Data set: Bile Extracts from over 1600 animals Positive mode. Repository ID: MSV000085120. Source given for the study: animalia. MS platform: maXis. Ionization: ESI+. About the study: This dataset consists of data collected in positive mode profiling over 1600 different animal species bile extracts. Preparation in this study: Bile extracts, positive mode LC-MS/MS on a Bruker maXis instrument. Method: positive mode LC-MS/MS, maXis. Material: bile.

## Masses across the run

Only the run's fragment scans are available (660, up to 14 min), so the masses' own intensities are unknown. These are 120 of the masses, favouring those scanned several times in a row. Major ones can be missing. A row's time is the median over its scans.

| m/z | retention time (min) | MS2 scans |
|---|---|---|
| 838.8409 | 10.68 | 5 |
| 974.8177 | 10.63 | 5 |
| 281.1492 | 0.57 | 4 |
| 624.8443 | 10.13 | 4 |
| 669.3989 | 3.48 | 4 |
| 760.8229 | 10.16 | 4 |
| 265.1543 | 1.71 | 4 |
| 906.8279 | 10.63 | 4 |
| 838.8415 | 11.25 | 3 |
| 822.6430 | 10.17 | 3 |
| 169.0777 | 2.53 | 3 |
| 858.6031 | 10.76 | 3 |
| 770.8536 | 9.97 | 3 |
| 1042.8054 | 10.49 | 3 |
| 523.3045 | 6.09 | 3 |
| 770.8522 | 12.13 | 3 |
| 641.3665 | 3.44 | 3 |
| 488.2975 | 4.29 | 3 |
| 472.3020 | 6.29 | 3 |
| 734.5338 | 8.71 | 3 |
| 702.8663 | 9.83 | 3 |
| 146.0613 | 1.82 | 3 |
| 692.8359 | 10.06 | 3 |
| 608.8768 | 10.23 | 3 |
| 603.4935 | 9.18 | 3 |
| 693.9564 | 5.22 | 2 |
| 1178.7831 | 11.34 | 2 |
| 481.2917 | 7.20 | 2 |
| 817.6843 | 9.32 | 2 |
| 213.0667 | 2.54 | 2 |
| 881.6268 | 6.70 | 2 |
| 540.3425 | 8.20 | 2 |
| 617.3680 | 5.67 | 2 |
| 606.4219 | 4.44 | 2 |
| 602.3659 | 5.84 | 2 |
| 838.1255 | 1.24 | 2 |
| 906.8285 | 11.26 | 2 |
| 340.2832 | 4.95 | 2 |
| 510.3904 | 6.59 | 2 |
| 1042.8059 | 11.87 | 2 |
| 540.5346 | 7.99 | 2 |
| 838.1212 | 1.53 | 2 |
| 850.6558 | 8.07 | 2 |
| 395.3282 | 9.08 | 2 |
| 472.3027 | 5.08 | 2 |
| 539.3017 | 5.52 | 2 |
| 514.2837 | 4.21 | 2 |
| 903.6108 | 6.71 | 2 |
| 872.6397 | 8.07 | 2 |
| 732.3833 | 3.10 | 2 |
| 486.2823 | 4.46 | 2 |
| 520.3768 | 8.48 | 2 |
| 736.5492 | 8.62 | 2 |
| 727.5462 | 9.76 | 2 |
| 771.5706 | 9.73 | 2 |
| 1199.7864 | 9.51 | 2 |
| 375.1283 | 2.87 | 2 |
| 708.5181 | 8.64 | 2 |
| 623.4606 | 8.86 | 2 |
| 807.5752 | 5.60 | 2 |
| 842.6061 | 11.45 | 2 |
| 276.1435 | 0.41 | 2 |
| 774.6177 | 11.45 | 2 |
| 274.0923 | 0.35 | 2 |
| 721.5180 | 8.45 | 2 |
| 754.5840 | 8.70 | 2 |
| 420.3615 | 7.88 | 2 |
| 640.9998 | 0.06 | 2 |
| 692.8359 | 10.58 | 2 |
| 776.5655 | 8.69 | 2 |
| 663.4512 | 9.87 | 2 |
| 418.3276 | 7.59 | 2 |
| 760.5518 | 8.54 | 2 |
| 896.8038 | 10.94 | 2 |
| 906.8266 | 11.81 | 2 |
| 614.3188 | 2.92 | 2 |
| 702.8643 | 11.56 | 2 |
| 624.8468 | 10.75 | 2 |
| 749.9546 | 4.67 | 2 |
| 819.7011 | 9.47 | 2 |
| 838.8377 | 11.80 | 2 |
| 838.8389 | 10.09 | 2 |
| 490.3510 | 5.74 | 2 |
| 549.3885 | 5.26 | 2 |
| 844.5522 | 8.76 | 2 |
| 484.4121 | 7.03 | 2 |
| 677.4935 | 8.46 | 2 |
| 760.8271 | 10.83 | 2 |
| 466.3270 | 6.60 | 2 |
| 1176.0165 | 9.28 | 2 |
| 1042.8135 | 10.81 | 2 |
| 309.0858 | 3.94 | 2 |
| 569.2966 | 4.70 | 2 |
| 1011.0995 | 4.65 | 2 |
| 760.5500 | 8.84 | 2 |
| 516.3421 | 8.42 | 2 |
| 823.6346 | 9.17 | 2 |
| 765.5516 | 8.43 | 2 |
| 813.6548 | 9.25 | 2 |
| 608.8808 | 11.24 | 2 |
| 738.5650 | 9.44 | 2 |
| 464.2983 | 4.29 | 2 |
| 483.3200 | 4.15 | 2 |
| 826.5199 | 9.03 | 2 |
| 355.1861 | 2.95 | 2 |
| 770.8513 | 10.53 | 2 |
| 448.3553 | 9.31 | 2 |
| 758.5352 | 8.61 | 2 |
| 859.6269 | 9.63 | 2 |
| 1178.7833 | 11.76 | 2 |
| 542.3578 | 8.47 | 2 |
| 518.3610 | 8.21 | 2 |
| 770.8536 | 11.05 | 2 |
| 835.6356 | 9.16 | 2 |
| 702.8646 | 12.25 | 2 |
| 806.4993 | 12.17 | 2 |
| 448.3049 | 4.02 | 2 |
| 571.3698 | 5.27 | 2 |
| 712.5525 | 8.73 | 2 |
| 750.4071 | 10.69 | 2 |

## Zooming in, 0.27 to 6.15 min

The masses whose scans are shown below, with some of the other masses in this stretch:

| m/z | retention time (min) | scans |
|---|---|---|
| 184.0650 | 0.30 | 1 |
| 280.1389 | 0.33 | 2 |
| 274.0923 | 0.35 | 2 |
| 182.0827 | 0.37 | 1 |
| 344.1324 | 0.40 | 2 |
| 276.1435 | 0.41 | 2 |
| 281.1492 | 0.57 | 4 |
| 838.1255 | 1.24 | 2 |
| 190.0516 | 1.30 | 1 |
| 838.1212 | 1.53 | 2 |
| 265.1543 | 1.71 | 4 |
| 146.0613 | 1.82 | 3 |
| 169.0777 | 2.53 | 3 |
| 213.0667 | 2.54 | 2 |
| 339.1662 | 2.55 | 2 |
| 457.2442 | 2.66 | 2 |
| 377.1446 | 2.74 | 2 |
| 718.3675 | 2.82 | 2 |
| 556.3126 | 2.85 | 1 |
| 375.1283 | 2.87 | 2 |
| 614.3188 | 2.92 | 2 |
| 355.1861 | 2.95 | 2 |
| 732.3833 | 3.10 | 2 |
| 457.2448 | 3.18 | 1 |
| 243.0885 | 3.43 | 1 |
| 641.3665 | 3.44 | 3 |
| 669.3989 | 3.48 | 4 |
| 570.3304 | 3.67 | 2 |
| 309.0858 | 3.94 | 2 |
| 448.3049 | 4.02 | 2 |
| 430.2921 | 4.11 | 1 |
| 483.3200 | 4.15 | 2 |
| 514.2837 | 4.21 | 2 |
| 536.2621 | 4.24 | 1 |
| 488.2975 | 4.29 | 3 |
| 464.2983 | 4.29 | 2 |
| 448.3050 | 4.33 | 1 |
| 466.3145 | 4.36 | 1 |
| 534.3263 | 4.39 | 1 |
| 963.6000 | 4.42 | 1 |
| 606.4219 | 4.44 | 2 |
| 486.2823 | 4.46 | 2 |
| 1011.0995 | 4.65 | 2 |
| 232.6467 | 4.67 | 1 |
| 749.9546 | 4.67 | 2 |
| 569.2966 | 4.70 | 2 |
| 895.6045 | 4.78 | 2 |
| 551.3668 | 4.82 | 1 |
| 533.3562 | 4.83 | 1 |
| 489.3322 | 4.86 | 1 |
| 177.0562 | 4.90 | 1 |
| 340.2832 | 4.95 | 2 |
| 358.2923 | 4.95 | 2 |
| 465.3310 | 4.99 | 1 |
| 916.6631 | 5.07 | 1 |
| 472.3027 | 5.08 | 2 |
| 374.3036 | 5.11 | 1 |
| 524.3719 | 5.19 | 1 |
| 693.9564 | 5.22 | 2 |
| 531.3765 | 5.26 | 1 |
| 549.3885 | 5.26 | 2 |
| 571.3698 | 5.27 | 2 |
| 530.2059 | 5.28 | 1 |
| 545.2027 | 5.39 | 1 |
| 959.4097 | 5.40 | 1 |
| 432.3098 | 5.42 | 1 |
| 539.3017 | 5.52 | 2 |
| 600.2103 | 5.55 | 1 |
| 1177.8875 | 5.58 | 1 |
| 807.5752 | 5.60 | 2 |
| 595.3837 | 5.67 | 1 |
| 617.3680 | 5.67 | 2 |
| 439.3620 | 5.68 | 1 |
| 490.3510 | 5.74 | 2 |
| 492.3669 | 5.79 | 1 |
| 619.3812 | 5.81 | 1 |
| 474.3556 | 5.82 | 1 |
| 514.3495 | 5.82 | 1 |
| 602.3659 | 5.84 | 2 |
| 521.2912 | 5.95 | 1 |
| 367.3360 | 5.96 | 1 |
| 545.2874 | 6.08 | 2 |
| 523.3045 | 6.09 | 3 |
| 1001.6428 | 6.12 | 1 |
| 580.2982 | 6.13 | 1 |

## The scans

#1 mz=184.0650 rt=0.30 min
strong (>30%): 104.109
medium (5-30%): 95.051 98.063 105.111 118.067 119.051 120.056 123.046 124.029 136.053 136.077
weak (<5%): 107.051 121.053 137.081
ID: Likely formula C5H13NO4S ([M+H]+, ion C5H14NO4S+). Estimated probability 0.75. Class: Organic sulfuric acids and derivatives.
Candidates for C5H13NO4S [M+H]+, with the chance of each:
- 43% choline sulfate, C[N+](C)(C)CCOS(=O)(=O)[O-]
- 57% other
Assigned peaks:
- m/z 123.046 C4H11O2S+
- m/z 107.051 C4H11OS+
- m/z 104.109 C5H14NO+

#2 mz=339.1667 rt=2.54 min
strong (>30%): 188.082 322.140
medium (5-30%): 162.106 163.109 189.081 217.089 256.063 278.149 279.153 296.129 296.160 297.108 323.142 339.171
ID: Ion formula C15H23N4O5+; adduct and structure open. Estimated probability 0.99.
Candidates for C15H22N4O5 [M+H]+, with the chance of each:
- 14% Cc1cc2nc(NC(N)=O)n(CC(O)C(O)C(O)CO)c2cc1C (in silico)
- 86% other
Assigned peaks:
- m/z 322.140 C15H20N3O5+
- m/z 296.160 C14H22N3O4+
- m/z 278.149 C14H20N3O3+
- m/z 188.082 C10H10N3O+

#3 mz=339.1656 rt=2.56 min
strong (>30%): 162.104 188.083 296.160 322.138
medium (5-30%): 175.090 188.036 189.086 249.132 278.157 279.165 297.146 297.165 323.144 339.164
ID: Ion formula C15H23N4O5+; adduct and structure open. A better scan would help confirm this. Estimated probability 0.97.
Candidates for C15H22N4O5 [M+H]+, with the chance of each:
- 13% Cc1cc2nc(NC(N)=O)n(CC(O)C(O)C(O)CO)c2cc1C (in silico)
- 87% other
Assigned peaks:
- m/z 339.164 C15H23N4O5+ (precursor)
- m/z 322.138 C15H20N3O5+
- m/z 297.146 C14H21N2O5+
- m/z 296.160 C14H22N3O4+
- m/z 249.132 C12H17N4O2+

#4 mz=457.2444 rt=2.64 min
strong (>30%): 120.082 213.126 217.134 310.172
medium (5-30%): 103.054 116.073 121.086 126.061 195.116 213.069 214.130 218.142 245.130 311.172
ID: Likely formula C24H32N4O5 ([M+H]+, ion C24H33N4O5+). Estimated probability 0.96. Class: Polypeptides.
Candidates for C24H32N4O5 [M+H]+, with the chance of each:
- 22% NC(Cc1ccccc1)C(=O)N1CCCC1C(=O)N1CCCC1C(=O)N1CCCC1C(=O)O (in silico)
- 78% other
Assigned peaks:
- m/z 310.172 C15H24N3O4+
- m/z 217.134 C13H17N2O+
- m/z 213.126 C15H17O+
- m/z 213.069 C17H9+
- m/z 195.116 C15H15+
- m/z 120.082 C8H10N+
- m/z 103.054 C8H7+

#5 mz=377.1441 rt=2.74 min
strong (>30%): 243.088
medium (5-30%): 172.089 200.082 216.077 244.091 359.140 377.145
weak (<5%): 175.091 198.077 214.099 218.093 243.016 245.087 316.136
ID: [M+H]+ of C17H20N4O6: Riboflavin, Cc1cc2nc3c(=O)[nH]c(=O)nc-3n(CC(O)C(O)C(O)CO)c2cc1C. Estimated probability 0.92. Class: Pteridines and derivatives.
Candidates for C17H20N4O6 [M+H]+, with the chance of each:
- 92% Riboflavin, Cc1cc2nc3c(=O)[nH]c(=O)nc-3n(CC(O)C(O)C(O)CO)c2cc1C
- 8% other
Assigned peaks:
- m/z 377.145 C17H21N4O6+ (precursor)
- m/z 216.077 C11H10N3O2+
- m/z 200.082 C11H10N3O+

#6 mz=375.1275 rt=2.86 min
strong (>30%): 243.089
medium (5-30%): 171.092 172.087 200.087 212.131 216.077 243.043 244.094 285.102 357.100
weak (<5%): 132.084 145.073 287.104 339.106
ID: Likely formula C17H18N4O6 ([M+H]+, ion C17H19N4O6+). Estimated probability 0.90. Class: Pteridines and derivatives.
Candidates for C17H18N4O6 [M+H]+, with the chance of each:
- 26% Cc1cc2nc3c(=O)[nH]c(=O)nc-3n(CC(O)C(O)C(=O)CO)c2cc1C
- 6% Cc1cc2nc3c(=O)[nH]c(=O)nc-3n(CC3OC(O)C(O)C3O)c2cc1C
- 68% other
Assigned peaks:
- m/z 339.106 C17H15N4O4+
- m/z 287.104 C15H15N2O4+
- m/z 243.089 C12H11N4O2+
- m/z 216.077 C11H10N3O2+
- m/z 172.087 C10H10N3+
- m/z 171.092 C11H11N2+

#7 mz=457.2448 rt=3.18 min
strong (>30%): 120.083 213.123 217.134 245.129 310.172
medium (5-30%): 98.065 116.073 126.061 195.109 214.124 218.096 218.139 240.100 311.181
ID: Ion formula probably C24H33N4O5+. Estimated probability 0.61.
Candidates for C24H32N4O5 [M+H]+, with the chance of each:
- 13% NC(Cc1ccccc1)C(=O)N1CCCC1C(=O)N1CCCC1C(=O)N1CCCC1C(=O)O (in silico)
- 87% other
Assigned peaks:
- m/z 311.181 C17H27O5+
- m/z 245.129 C14H17N2O2+
- m/z 218.096 C16H12N+
- m/z 217.134 C13H17N2O+
- m/z 213.123 C10H17N2O3+
- m/z 195.109 C5H15N4O4+

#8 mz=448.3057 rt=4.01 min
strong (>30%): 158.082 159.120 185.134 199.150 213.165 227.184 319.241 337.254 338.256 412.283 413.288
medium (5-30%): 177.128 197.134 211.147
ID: Ion formula C26H42NO5+; adduct and structure open. Estimated probability 0.98.
Assigned peaks:
- m/z 412.283 C26H38NO3+
- m/z 337.254 C24H33O+
- m/z 319.241 C24H31+
- m/z 213.165 C16H21+
- m/z 211.147 C16H19+
- m/z 199.150 C15H19+
- m/z 197.134 C15H17+
- m/z 185.134 C14H17+
- m/z 177.128 C12H17O+
- m/z 158.082 C7H12NO3+

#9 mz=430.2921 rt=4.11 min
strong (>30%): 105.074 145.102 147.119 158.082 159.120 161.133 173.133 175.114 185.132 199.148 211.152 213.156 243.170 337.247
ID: Ion formula C26H40NO4+; adduct and structure open. Some main peaks are unassigned, so the spectrum may be mixed.

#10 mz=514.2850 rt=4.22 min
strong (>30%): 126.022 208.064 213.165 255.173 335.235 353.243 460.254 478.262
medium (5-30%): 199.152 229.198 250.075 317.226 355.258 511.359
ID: Ion formula C26H44NO7S+; adduct and structure open. Estimated probability 0.97. Class: Steroids and steroid derivatives.
Assigned peaks:
- m/z 478.262 C26H40NO5S+
- m/z 460.254 C26H38NO4S+
- m/z 353.243 C24H33O2+
- m/z 335.235 C24H31O+
- m/z 255.173 C18H23O+
- m/z 250.075 C9H16NO5S+
- m/z 229.198 C14H29S+
- m/z 208.064 C7H14NO4S+
- m/z 199.152 C12H23S+
- m/z 126.022 C2H8NO3S+

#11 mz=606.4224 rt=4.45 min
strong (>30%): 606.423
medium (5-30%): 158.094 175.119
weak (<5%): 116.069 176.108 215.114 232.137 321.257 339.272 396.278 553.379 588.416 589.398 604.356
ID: Likely formula C32H55N5O6 ([M+H]+, ion C32H56N5O6+). Estimated probability 0.97. Class: Steroids and steroid derivatives.
Candidates for C32H55N5O6 [M+H]+, with the chance of each:
- 7% CC(CCC(=O)NCC(=O)NC(CCCNC(=N)N)C(=O)O)C1CCC2C3CCC4CC(O)CCC4(C)C3CC(O)C12C (in silico)
- 6% CC(CCC(=O)NCC(=O)NC(CCCNC(=N)N)C(=O)O)C1CCC2C3C(O)CC4CC(O)CCC4(C)C3CCC12C (in silico)
- 5% CC(CCC(=O)NCC(=O)NC(CCCNC(=N)N)C(=O)O)C1CCC2C3CC(O)C4CC(O)CCC4(C)C3CCC12C (in silico)
- 82% other
Assigned peaks:
- m/z 606.423 C32H56N5O6+ (precursor)
- m/z 589.398 C32H53N4O6+
- m/z 588.416 C32H54N5O5+
- m/z 553.379 C32H49N4O4+
- m/z 339.272 C18H35N4O2+
- m/z 215.114 C8H15N4O3+
- m/z 176.108 C11H14NO+
- m/z 175.119 C6H15N4O2+

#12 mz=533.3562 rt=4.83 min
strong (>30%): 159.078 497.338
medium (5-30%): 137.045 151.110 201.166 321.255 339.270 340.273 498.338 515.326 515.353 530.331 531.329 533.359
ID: Ion formula probably C30H49N2O6+. Another ion of the same compound would help confirm this.

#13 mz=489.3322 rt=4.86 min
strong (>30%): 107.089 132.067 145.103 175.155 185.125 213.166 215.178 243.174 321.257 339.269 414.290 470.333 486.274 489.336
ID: Ion formula probably C28H45N2O5+. Another ion of the same compound would help confirm this. Estimated probability 0.73.
Assigned peaks:
- m/z 489.336 C28H45N2O5+ (precursor)
- m/z 339.269 C24H35O+
- m/z 243.174 C17H23O+
- m/z 213.166 C16H21+
- m/z 132.067 C5H10NO3+

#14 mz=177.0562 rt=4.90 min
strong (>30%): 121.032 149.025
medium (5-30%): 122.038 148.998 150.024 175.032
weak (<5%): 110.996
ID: Ion formula probably C7H13O3S+. May be an in-source fragment. Estimated probability 0.53.
Assigned peaks:
- m/z 149.025 C5H9O3S+
- m/z 121.032 C4H9O2S+

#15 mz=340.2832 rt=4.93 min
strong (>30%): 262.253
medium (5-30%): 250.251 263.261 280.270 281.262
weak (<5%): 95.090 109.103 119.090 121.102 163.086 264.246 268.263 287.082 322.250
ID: Probably Cer 20:2;O2, C20H37NO3, as [M+H]+. Estimated probability 0.81.
Assigned peaks:
- m/z 262.253 C18H32N+
- m/z 250.251 C17H32N+

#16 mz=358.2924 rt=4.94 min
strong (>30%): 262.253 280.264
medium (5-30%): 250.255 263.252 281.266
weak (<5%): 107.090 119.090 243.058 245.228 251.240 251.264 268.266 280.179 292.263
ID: Ion formula probably C20H40NO4+. Another ion of the same compound would help confirm this. Estimated probability 0.62.
Assigned peaks:
- m/z 280.264 C18H34NO+
- m/z 262.253 C18H32N+
- m/z 250.255 C17H32N+

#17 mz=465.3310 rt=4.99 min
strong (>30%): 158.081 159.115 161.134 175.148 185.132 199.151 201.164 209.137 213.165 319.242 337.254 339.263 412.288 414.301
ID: Ion formula probably C26H45N2O5+. Estimated probability 0.75. Class: Steroids and steroid derivatives.
Assigned peaks:
- m/z 412.288 C26H38NO3+
- m/z 339.263 C19H35N2O3+
- m/z 337.254 C24H33O+
- m/z 319.242 C24H31+
- m/z 213.165 C16H21+
- m/z 209.137 C9H21O5+
- m/z 201.164 C15H21+
- m/z 185.132 C14H17+
- m/z 175.148 C13H19+
- m/z 161.134 C12H17+
- m/z 159.115 C12H15+
- m/z 158.081 C7H12NO3+

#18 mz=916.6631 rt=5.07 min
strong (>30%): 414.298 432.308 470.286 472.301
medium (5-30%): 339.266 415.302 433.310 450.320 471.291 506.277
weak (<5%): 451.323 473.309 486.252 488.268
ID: Tentatively glycodeoxycholic acid, CC(CCC(=O)NCC(=O)O)C1CCC2C3CCC4CC(O)CCC4(C)C3CC(O)C12C (C26H43NO5, [2M+NH4]+). Another ion of the same compound would help confirm this. Estimated probability 0.53.
Assigned peaks:
- m/z 506.277 C27H40NO8+

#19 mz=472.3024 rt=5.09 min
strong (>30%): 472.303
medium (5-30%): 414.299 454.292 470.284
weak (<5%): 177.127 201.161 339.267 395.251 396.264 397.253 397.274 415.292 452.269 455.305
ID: Appears at about the same time as scan 18, and the two masses fit one molecule, C26H43NO5, as [2M+NH4]+ there and [M+Na]+ here. That would make the ion C26H43NNaO5+.

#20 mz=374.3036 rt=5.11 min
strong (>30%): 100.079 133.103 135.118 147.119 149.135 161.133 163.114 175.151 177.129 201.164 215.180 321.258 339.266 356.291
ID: Ion formula probably C24H40NO2+. Estimated probability 0.70.
Candidates, with the chance of each:
- 18% CC(CCC(N)=O)C1CCC2C3CC=C4CC(O)CCC4(C)C3CCC12C as [M+H]+
- 5% CC(CCC(N)=O)C1CCC2C3C(O)CC4CC(O)CCC4(C)C3CCC12C as [M+H-H2O]+
- 4% CC(CCC(N)=O)C1CCC2C3CC(O)C4CC(O)CCC4(C)C3CCC12C as [M+H-H2O]+ (in silico)
- 73% other
Assigned peaks:
- m/z 356.291 C24H38NO+
- m/z 339.266 C24H35O+
- m/z 321.258 C24H33+
- m/z 215.180 C16H23+
- m/z 201.164 C15H21+
- m/z 177.129 C12H17O+
- m/z 161.133 C12H17+
- m/z 135.118 C10H15+
- m/z 133.103 C10H13+

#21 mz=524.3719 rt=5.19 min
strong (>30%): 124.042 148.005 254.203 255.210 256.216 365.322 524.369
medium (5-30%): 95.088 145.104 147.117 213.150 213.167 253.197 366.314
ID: Ion formula C26H55NO7P+; adduct and structure open. A better scan would help confirm this. Estimated probability 0.94.
Assigned peaks:
- m/z 524.369 C26H55NO7P+ (precursor)
- m/z 366.314 C19H45NO3P+
- m/z 255.210 C19H27+
- m/z 253.197 C19H25+
- m/z 147.117 C11H15+

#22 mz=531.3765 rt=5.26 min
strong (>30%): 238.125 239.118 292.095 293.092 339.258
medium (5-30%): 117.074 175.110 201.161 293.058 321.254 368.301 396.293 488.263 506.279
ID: Ion formula C31H51N2O5+; adduct and structure open. Another ion of the same compound would help confirm this.

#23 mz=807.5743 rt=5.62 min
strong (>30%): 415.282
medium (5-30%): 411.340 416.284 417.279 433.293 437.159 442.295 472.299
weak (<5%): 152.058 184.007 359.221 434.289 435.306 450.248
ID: Ion formula C48H80NaO8+; adduct and structure open. Estimated probability 0.97. Class: Steroids and steroid derivatives.
Assigned peaks:
- m/z 411.340 C23H48NaO4+

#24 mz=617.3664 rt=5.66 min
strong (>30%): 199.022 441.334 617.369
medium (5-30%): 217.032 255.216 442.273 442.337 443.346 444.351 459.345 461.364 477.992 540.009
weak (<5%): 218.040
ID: Likely formula C33H54O9 ([M+Na]+, ion C33H54NaO9+). Estimated probability 0.75. Class: Steroids and steroid derivatives. A better scan would help confirm this.
Assigned peaks:
- m/z 617.369 C33H54NaO9+ (precursor)
- m/z 443.346 C27H48NaO3+
- m/z 441.334 C27H46NaO3+

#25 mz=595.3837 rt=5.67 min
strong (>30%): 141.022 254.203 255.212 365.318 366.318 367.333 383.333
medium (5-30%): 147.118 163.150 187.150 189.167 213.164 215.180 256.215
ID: Comes out with scan 24, and together they fit one molecule, C33H54O9, as [M+Na]+ there and [M+H]+ here. That would make the ion C33H55O9+.
Candidates for C33H56O10 [M+H-H2O]+, with the chance of each:
- 26% cholestane-3,7,12,25-tetrol-3-glucuronide, CC(CCCC(C)(C)O)C1CCC2C3C(O)CC4CC(OC5OC(C(=O)O)C(O)C(O)C5O)CCC4(C)C3CC(O)C12C
- 74% other
Assigned peaks:
- m/z 383.333 C27H43O+
- m/z 367.333 C27H43+
- m/z 365.318 C27H41+
- m/z 255.212 C19H27+
- m/z 215.180 C16H23+
- m/z 213.164 C16H21+
- m/z 187.150 C14H19+
- m/z 147.118 C11H15+

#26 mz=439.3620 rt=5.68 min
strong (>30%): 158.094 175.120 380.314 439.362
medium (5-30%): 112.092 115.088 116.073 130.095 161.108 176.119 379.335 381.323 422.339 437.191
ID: Probably FA 18:1 amide of arginine, C24H46N4O3, as [M+H]+. Estimated probability 0.85.
Assigned peaks:
- m/z 439.362 C24H47N4O3+ (precursor)
- m/z 422.339 C24H44N3O3+
- m/z 381.323 C21H41N4O2+
- m/z 380.314 C23H42NO3+
- m/z 379.335 C23H43N2O2+
- m/z 161.108 C10H13N2+
- m/z 115.088 C5H11N2O+

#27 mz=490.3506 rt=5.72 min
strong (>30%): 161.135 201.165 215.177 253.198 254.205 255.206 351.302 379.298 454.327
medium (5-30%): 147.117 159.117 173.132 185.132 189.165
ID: Ion formula probably C29H48NO5+. Another ion of the same compound would help confirm this. Estimated probability 0.68.
Assigned peaks:
- m/z 454.327 C29H44NO3+
- m/z 379.298 C27H39O+
- m/z 351.302 C26H39+
- m/z 215.177 C16H23+
- m/z 201.165 C15H21+
- m/z 189.165 C14H21+
- m/z 185.132 C14H17+
- m/z 173.132 C13H17+
- m/z 159.117 C12H15+
- m/z 147.117 C11H15+

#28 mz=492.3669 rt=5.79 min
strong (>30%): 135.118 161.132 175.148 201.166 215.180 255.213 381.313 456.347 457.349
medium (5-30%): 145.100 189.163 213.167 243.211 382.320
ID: Ion formula probably C29H50NO5+. A better scan would help confirm this. Estimated probability 0.76.
Assigned peaks:
- m/z 456.347 C29H46NO3+
- m/z 381.313 C27H41O+
- m/z 255.213 C19H27+
- m/z 243.211 C18H27+
- m/z 215.180 C16H23+
- m/z 189.163 C14H21+
- m/z 175.148 C13H19+
- m/z 161.132 C12H17+
- m/z 145.100 C11H13+
- m/z 135.118 C10H15+

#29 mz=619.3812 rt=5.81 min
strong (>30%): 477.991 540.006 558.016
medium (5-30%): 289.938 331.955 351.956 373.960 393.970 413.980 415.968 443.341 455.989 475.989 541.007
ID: Ion formula probably C35H55O9+. A better scan would help confirm this. Some main peaks are unassigned, so the spectrum may be mixed.

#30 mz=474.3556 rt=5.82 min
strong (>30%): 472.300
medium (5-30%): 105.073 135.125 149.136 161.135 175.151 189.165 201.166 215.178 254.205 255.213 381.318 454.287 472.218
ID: Ion formula probably C29H48NO4+. Some main peaks are unassigned, so the spectrum may be mixed.

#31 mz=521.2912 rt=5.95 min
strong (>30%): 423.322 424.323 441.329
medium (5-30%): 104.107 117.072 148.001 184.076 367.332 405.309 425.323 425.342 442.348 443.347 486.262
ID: Ion formula probably C27H46NaO6S+. A better scan would help confirm this. Estimated probability 0.75.
Assigned peaks:
- m/z 441.329 C27H46NaO3+
- m/z 425.342 C27H46NaO2+
- m/z 423.322 C27H44NaO2+
- m/z 117.072 C6H13S+

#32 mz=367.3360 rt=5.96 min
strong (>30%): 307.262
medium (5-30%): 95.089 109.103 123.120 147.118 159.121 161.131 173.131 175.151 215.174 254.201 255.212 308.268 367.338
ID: Ion formula probably C27H43+. Some main peaks are unassigned, so the spectrum may be mixed.

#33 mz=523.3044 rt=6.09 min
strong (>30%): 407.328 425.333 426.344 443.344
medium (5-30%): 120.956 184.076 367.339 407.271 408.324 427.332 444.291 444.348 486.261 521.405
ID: Likely formula C27H48O6S ([M+Na]+, ion C27H48NaO6S+). Estimated probability 0.95. Class: Steroids and steroid derivatives.
Candidates for C27H48O6S [M+Na]+, with the chance of each:
- 11% CC(C)CCCC(C)C1CCC2C3C(O)CC4CC(OS(=O)(=O)O)CCC4(C)C3CC(O)C12C (in silico)
- 5% CC(C)CCCC(C)C1CCC2C3CC(O)C4(O)CC(OS(=O)(=O)O)CCC4(C)C3CCC12C
- 84% other
Assigned peaks:
- m/z 443.344 C27H48NaO3+
- m/z 407.328 C24H48NaOS+
- m/z 367.339 C24H47S+

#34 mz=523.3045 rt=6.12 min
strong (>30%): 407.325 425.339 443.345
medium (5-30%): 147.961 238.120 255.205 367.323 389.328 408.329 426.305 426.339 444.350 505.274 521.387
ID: Likely formula C27H48O6S ([M+Na]+, ion C27H48NaO6S+). Estimated probability 0.92. Class: Steroids and steroid derivatives.
Candidates for C27H48O6S [M+Na]+, with the chance of each:
- 11% CC(C)CCCC(C)C1CCC2C3C(O)CC4CC(OS(=O)(=O)O)CCC4(C)C3CC(O)C12C (in silico)
- 5% CC(C)CCCC(C)C1CCC2C3CC(O)C4(O)CC(OS(=O)(=O)O)CCC4(C)C3CCC12C
- 84% other
Assigned peaks:
- m/z 443.345 C27H48NaO3+
- m/z 425.339 C27H46NaO2+
- m/z 389.328 C22H45O5+
- m/z 367.323 C23H43O3+

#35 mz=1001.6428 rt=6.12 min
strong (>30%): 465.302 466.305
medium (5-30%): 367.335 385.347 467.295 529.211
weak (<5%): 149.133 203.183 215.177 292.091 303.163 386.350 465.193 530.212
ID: Ion formula probably C54H97O12S2+. Estimated probability 0.77. Class: Steroids and steroid derivatives.
Candidates for C27H48O6S [2M+H]+, with the chance of each:
- 10% CC(C)C(CCC(C)C1CCC2C3C(O)CC4CC(O)CCC4(C)C3CCC12C)OS(=O)(=O)O
- 7% CC(CCCC(C)C1CCC2C3C(O)CC4CC(O)CCC4(C)C3CCC12C)COS(=O)(=O)O (in silico)
- 83% other

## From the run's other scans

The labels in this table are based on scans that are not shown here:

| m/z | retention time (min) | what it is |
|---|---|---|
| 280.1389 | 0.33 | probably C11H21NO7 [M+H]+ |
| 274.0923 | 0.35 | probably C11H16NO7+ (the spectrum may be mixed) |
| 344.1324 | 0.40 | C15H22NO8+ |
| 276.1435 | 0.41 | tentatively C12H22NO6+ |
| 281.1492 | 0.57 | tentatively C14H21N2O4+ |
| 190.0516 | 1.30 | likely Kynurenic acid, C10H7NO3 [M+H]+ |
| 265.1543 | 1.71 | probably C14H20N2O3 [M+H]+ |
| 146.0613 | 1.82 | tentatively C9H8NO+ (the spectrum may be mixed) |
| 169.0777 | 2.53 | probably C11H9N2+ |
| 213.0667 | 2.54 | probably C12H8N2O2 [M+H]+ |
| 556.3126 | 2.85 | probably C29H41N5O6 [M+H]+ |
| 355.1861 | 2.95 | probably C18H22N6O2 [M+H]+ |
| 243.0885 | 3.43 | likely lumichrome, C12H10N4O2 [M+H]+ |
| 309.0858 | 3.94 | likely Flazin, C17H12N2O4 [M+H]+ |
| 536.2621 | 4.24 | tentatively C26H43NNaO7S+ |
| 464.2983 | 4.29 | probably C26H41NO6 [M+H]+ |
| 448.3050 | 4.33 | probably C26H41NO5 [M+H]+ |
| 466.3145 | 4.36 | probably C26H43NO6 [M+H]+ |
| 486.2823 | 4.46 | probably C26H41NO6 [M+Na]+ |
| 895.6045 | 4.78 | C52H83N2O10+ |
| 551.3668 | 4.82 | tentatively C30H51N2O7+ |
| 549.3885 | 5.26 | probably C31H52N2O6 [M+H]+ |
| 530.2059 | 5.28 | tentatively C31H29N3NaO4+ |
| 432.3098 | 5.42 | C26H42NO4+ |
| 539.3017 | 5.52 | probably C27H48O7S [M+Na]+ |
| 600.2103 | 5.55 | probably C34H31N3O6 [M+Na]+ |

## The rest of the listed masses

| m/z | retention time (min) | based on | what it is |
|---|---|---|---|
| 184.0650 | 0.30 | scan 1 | probably C5H13NO4S [M+H]+ |
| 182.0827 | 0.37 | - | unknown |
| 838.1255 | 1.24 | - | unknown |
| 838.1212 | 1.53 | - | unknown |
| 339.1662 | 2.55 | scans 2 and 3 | C15H23N4O5+ |
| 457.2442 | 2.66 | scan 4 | probably C24H32N4O5 [M+H]+ |
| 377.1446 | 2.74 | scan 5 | Riboflavin, C17H20N4O6 [M+H]+ |
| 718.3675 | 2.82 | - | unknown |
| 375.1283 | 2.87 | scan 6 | probably C17H18N4O6 [M+H]+ |
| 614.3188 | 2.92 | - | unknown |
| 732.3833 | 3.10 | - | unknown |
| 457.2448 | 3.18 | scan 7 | tentatively C24H33N4O5+ |
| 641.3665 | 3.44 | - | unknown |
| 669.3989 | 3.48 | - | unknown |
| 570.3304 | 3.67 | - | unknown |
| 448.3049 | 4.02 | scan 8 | C26H42NO5+ |
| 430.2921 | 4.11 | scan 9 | probably C26H40NO4+ (the spectrum may be mixed) |
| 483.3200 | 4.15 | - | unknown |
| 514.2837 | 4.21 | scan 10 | C26H44NO7S+ |
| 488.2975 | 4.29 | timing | probably [M+Na]+ of the molecule that gives 466.3145 (C26H43NO6) |
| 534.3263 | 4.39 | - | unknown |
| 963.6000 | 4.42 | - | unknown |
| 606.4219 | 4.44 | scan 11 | probably C32H55N5O6 [M+H]+ |
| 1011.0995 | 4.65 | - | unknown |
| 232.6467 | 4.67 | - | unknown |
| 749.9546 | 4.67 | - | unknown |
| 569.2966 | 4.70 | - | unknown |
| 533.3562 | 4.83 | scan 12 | tentatively C30H49N2O6+ |
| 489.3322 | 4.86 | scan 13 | tentatively C28H45N2O5+ |
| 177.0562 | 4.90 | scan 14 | tentatively C7H13O3S+ |
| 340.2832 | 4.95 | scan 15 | likely Cer 20:2;O2, C20H37NO3 [M+H]+ |
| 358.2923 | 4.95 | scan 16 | tentatively C20H40NO4+ |
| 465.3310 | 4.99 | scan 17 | tentatively C26H45N2O5+ |
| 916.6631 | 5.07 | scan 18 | tentatively glycodeoxycholic acid, C26H43NO5 [2M+NH4]+ |
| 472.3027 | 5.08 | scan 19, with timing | probably [M+Na]+ of the molecule that gives 916.6631 (tentatively glycodeoxycholic acid) |
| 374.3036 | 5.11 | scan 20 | tentatively C24H40NO2+ |
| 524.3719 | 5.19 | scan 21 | probably C26H55NO7P+ |
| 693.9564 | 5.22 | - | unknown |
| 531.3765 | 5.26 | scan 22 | probably C31H51N2O5+ |
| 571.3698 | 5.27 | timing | probably [M+Na]+ of the molecule that gives 549.3885 (C31H52N2O6) |
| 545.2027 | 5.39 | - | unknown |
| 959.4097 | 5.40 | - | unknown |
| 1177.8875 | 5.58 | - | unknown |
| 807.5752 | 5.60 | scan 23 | C48H80NaO8+ |
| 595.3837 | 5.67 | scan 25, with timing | probably [M+H]+ of the molecule that gives 617.3680 (C33H54O9) |
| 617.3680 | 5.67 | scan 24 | probably C33H54O9 [M+Na]+ |
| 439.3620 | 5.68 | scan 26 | likely FA 18:1 amide of arginine, C24H46N4O3 [M+H]+ |
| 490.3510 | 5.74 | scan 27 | tentatively C29H48NO5+ |
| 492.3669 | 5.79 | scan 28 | tentatively C29H50NO5+ |
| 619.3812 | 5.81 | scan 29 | tentatively C35H55O9+ (the spectrum may be mixed) |
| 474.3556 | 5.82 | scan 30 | tentatively C29H48NO4+ (the spectrum may be mixed) |
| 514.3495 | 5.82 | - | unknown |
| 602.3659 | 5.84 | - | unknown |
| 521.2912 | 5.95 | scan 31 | tentatively C27H46NaO6S+ |
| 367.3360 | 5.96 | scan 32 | tentatively C27H43+ (the spectrum may be mixed) |
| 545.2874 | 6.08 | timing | probably [M+2Na-H]+ of the molecule that gives 523.3045 (C27H48O6S) |
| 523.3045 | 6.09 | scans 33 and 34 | probably C27H48O6S [M+Na]+ |
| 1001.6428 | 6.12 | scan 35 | tentatively C54H97O12S2+ |
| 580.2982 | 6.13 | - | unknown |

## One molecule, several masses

- At 4.36 min, 2 masses probably come from one molecule, C26H43NO6: 466.3145 [M+H]+ and 488.2975 [M+Na]+.
- At 5.07 min, 2 masses probably come from one molecule, tentatively glycodeoxycholic acid (C26H43NO5): 916.6631 [2M+NH4]+ and 472.3027 [M+Na]+.
- At 5.26 min, 2 masses probably come from one molecule, C31H52N2O6: 549.3885 [M+H]+ and 571.3698 [M+Na]+.
- At 5.67 min, 2 masses probably come from one molecule, C33H54O9: 617.3680 [M+Na]+ and 595.3837 [M+H]+.
- At 6.09 min, 2 masses probably come from one molecule, C27H48O6S: 523.3045 [M+Na]+ and 545.2874 [M+2Na-H]+.